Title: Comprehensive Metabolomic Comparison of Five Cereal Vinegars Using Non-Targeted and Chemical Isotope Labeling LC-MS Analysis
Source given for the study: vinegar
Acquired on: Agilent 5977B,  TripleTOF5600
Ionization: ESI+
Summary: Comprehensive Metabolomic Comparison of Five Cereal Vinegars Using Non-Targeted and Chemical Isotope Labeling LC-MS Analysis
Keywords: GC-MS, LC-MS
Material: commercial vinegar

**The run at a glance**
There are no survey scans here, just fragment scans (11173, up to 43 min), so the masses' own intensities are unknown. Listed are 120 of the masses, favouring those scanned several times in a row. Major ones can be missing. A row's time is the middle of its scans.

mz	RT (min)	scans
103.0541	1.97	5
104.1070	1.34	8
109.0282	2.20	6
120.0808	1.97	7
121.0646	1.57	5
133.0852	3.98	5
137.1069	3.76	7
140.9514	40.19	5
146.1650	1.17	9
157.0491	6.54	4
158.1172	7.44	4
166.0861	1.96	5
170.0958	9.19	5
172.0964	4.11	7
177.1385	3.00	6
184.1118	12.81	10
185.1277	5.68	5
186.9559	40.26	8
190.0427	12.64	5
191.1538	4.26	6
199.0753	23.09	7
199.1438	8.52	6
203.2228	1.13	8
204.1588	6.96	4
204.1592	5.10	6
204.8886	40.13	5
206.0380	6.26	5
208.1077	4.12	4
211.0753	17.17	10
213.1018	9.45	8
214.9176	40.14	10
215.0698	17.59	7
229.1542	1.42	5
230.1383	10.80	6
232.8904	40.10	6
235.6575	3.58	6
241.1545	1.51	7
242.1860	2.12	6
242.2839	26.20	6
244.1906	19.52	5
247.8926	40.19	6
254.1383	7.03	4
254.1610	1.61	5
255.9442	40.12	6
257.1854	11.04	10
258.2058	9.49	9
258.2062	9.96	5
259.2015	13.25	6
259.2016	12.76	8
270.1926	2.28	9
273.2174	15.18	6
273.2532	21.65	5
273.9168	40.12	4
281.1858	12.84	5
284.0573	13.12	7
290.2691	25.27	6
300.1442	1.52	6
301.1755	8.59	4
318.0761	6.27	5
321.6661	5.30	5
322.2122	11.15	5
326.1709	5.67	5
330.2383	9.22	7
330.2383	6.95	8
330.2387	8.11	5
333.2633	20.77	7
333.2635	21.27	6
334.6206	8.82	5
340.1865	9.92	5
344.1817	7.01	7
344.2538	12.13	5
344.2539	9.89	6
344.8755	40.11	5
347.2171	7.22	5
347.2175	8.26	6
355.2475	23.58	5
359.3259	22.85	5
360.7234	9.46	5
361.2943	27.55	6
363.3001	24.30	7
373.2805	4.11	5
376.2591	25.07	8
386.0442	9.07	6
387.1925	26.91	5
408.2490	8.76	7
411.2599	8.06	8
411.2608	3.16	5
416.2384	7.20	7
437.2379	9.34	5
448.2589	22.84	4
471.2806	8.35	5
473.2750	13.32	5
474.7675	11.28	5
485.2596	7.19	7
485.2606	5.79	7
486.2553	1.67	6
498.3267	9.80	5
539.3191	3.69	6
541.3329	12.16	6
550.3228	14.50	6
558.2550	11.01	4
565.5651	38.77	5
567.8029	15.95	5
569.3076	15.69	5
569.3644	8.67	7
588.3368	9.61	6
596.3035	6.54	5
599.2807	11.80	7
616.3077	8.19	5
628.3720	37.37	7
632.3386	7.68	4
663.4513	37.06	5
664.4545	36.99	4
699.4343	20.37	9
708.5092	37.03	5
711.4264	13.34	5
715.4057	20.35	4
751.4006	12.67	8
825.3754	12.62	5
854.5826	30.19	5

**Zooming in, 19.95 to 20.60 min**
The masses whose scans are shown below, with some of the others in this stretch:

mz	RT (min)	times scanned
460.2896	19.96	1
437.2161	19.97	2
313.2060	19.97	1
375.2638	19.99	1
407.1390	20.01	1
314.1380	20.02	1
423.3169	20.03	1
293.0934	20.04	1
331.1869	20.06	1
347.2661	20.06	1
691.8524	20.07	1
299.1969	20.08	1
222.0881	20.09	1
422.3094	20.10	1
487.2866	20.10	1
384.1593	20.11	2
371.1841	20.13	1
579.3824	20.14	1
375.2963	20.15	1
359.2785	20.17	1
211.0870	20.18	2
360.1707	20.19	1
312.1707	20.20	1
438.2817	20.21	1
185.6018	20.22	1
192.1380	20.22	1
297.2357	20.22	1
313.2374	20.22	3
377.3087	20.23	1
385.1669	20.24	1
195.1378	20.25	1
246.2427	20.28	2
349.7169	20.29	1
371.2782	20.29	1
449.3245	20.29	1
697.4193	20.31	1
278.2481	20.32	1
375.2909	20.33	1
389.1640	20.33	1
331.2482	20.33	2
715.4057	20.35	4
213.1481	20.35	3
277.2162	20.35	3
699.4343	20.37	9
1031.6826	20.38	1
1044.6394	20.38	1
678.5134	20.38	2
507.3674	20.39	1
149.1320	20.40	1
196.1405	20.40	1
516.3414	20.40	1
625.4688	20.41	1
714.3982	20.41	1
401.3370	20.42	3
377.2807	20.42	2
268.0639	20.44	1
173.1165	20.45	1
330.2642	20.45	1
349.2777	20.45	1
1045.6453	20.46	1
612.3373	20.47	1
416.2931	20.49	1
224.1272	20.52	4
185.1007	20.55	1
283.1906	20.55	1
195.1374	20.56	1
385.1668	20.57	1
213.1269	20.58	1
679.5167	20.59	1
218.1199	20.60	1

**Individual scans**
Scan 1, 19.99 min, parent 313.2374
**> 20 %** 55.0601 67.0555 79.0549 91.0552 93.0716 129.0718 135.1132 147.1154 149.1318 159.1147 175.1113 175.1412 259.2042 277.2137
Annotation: Ion formula probably C18H33O4+. This ion alone may not settle the call.

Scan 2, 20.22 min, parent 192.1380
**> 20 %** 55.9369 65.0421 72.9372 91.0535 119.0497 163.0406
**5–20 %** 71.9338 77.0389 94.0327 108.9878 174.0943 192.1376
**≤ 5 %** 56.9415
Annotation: Composition C12H18NO+; not identified further.
Peak assignments: 77.0389 C6H5+; 91.0535 C7H7+; 119.0497 C8H7O+ (C4H11N lost); 192.1376 C12H18NO+ precursor

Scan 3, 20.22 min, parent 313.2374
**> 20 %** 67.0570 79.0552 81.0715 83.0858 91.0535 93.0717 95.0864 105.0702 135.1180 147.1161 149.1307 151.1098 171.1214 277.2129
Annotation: Composition C18H33O4+; not identified further. Much of the strong signal is not assigned to this ion.

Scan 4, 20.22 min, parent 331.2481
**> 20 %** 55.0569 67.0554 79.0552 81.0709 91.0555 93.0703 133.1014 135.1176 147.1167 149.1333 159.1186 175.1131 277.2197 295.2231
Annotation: C18H35O5+; most likely C18H34O5 as [M+H]+. No structure assigned.
Peak assignments: 67.0554 C5H7+; 79.0552 C6H7+; 81.0709 C6H9+; 91.0555 C7H7+; 93.0703 C7H9+; 133.1014 C10H13+; 135.1176 C10H15+; 147.1167 C11H15+; 149.1333 C11H17+; 175.1131 C12H15O+

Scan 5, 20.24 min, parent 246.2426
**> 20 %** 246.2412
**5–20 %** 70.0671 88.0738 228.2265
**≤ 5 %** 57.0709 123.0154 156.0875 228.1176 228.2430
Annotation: Ion formula probably C14H32NO2+. The call may need more than this one scan.

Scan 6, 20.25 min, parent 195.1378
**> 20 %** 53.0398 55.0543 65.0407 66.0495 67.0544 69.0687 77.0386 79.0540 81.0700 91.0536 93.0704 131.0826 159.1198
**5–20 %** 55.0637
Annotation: Composition C12H19O2+; not identified further.
Peak assignments: 53.0398 C4H5+; 55.0543 C4H7+; 67.0544 C5H7+; 77.0386 C6H5+; 79.0540 C6H7+; 81.0700 C6H9+; 91.0536 C7H7+; 93.0704 C7H9+

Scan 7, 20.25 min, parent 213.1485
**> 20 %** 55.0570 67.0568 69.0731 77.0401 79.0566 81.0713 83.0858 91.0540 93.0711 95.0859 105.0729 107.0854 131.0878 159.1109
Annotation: Composition C12H21O3+; not identified further. This ion alone may not settle the call. Much of the strong signal is not assigned to this ion.

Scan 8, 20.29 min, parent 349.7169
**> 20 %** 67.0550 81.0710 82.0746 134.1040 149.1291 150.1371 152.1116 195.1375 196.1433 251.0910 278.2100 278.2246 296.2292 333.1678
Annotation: Fragments with one fitting formula: 81.0710 C6H9+, 67.0550 C5H7+.

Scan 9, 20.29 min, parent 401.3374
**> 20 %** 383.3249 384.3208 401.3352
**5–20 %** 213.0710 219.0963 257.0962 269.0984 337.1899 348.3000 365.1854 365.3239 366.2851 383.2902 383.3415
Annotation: Not annotated.

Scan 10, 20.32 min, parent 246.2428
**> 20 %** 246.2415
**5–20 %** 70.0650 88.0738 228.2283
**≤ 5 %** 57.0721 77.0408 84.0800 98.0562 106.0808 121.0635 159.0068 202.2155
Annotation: Ion formula probably C14H32NO2+. The call may need more than this one scan.

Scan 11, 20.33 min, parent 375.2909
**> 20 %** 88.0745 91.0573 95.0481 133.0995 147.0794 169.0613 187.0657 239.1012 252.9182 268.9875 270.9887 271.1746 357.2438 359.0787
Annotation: Unassigned.

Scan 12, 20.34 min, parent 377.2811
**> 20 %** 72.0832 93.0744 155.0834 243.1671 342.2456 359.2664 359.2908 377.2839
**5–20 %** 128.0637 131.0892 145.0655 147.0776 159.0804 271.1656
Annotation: Mass differences fit H2O + NH3 to 342.2456.

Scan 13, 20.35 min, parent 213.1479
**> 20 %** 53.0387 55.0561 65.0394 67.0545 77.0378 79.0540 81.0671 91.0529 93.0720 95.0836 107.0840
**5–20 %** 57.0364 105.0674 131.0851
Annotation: Fragments with one fitting formula: 79.0540 C6H7+, 67.0545 C5H7+, 65.0394 C5H5+, 53.0387 C4H5+.

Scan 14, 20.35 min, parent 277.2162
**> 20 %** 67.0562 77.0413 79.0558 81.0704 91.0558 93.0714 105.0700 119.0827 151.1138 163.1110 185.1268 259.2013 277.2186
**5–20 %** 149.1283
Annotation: Composition C18H29O2+; not identified further. A better scan would help confirm this. Much of the strong signal is not assigned to this ion.

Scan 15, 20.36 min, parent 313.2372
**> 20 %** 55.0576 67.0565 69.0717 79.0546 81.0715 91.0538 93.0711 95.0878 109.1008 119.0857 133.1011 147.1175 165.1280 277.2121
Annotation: Composition C18H33O4+; not identified further. This ion alone may not settle the call.

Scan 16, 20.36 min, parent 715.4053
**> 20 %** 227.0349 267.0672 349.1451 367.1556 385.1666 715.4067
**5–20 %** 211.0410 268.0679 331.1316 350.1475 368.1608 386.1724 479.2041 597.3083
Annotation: Formula candidates: C41H55N4O7+ 0.10.

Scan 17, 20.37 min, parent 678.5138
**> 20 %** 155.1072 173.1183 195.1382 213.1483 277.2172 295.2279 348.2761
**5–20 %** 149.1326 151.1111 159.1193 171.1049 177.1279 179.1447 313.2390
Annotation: Ion formula probably C36H72NO10+.
Peak assignments: 149.1326 C11H17+; 151.1111 C10H15O+; 155.1072 C9H15O2+; 171.1049 C12H13N+•; 173.1183 C9H17O3+; 177.1279 C12H17O+; 195.1382 C12H19O2+; 213.1483 C12H21O3+; 277.2172 C18H29O2+; 295.2279 C18H31O3+; 313.2390 C18H33O4+; 348.2761 C18H38NO5+

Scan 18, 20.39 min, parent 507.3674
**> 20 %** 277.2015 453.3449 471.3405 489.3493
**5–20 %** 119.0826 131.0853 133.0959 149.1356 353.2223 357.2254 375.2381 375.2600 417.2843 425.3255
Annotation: Fragments with one fitting formula: 131.0853 C10H11+.

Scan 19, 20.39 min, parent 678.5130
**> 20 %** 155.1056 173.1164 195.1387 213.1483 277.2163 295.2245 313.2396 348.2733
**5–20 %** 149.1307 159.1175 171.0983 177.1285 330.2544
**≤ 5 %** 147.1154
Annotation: Ion formula probably C36H72NO10+. A better scan would help confirm this.
Peak assignments: 159.1175 C12H15+; 173.1164 C9H17O3+; 177.1285 C12H17O+; 195.1387 C12H19O2+; 213.1483 C12H21O3+; 277.2163 C18H29O2+; 313.2396 C18H33O4+; 348.2733 C18H38NO5+

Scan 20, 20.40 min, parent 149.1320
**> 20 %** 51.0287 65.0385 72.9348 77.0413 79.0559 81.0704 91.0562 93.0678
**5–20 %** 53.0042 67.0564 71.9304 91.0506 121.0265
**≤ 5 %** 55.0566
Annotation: Ion formula probably C11H17+. The call may need more than this one scan. Much of the strong signal is not assigned to this ion.

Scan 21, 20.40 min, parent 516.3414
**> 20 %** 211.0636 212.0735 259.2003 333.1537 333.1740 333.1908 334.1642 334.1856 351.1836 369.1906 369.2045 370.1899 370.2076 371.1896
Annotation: Unknown.

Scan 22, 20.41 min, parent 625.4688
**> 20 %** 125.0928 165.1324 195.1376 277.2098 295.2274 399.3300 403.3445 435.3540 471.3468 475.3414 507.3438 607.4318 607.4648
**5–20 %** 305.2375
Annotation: No annotation.

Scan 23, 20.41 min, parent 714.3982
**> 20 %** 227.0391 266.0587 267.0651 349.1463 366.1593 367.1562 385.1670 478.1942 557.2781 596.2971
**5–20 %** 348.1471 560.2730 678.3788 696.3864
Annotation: Mass differences fit H2O to 696.3864, 2 H2O to 678.3788. Formula candidates: C36H61NO11P+ 0.28.

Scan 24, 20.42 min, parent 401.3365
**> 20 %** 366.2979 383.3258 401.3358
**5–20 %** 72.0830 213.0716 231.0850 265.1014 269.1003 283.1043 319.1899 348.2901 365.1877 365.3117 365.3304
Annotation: Ion formula probably C22H45N2O4+.

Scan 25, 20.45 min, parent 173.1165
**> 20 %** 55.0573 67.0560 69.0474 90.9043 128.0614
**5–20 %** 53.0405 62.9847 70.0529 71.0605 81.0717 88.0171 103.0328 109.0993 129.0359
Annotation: Ion formula probably C9H17O3+. The call may need more than this one scan. Much of the strong signal is not assigned to this ion.

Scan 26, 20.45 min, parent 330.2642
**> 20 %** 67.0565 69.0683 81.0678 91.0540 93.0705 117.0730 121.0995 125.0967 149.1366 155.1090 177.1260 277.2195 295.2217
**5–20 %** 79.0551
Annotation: C18H36NO4+; most likely C18H32O4 as [M+NH4]+. No structure assigned. Much of the strong signal is not assigned to this ion.

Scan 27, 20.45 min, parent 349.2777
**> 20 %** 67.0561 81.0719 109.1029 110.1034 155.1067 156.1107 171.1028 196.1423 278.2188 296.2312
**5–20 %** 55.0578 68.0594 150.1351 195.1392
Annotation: No confident match or formula.

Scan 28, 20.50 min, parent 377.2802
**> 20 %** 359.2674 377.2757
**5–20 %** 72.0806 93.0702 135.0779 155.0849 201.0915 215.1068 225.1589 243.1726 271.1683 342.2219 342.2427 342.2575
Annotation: Ion formula probably C22H37N2O3+.
Peak assignments: 72.0806 C4H10N+; 93.0702 C7H9+; 155.0849 C12H11+; 201.0915 C13H13O2+; 225.1589 C12H21N2O2+; 342.2427 C22H32NO2+ (H2O + NH3 lost); 359.2674 C22H35N2O2+ (H2O lost)

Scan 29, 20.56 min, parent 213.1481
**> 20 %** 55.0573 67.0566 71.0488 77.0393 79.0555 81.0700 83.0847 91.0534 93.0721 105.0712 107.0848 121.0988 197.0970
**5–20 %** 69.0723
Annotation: Composition C12H21O3+; not identified further.
Peak assignments: 71.0488 C4H7O+; 77.0393 C6H5+; 79.0555 C6H7+; 81.0700 C6H9+; 83.0847 C6H11+; 91.0534 C7H7+; 105.0712 C8H9+; 107.0848 C8H11+

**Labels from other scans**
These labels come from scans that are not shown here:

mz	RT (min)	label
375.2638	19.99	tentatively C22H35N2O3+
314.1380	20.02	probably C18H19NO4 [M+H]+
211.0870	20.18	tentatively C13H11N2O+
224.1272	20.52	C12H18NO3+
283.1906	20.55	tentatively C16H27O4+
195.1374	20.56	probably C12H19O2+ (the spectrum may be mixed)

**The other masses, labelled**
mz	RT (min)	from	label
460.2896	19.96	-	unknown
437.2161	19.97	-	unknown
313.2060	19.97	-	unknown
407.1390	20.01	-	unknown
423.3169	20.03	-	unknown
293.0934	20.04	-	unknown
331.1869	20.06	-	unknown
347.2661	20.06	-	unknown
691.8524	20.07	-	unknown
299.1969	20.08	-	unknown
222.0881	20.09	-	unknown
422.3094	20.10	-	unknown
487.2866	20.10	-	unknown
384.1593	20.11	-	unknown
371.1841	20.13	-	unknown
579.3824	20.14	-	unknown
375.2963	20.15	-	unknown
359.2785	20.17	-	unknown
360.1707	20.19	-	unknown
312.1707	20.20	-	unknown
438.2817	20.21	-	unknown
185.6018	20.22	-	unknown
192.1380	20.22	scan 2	C12H18NO+
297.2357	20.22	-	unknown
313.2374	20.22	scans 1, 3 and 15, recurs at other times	tentatively C18H33O4+ (perhaps background, or a peak's tail)
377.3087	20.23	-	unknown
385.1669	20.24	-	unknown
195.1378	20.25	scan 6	C12H19O2+
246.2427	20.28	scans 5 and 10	tentatively C14H32NO2+
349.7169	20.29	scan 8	unknown
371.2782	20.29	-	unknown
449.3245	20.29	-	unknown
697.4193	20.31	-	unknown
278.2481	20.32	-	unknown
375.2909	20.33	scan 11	unknown
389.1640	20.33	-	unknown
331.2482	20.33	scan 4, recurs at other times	probably C18H34O5 [M+H]+ (perhaps background, or a peak's tail)
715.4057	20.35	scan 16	unknown
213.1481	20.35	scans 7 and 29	probably C12H21O3+ (the spectrum may be mixed)
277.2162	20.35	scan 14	probably C18H29O2+ (the spectrum may be mixed)
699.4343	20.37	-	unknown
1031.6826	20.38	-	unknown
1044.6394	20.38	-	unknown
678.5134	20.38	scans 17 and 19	tentatively C36H72NO10+
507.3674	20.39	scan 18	unknown
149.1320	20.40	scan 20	tentatively C11H17+ (the spectrum may be mixed)
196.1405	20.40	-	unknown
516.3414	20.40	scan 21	unknown
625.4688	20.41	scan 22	unknown
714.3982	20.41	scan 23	unknown
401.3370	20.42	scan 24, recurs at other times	tentatively C22H45N2O4+ (perhaps background, or a peak's tail)
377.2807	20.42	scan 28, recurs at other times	tentatively C22H37N2O3+ (perhaps background, or a peak's tail)
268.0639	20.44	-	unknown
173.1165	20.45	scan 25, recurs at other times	tentatively C9H17O3+ (the spectrum may be mixed) (perhaps background, or a peak's tail)
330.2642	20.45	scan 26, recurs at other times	probably C18H32O4 [M+NH4]+ (the spectrum may be mixed) (perhaps background, or a peak's tail)
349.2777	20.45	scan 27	unknown
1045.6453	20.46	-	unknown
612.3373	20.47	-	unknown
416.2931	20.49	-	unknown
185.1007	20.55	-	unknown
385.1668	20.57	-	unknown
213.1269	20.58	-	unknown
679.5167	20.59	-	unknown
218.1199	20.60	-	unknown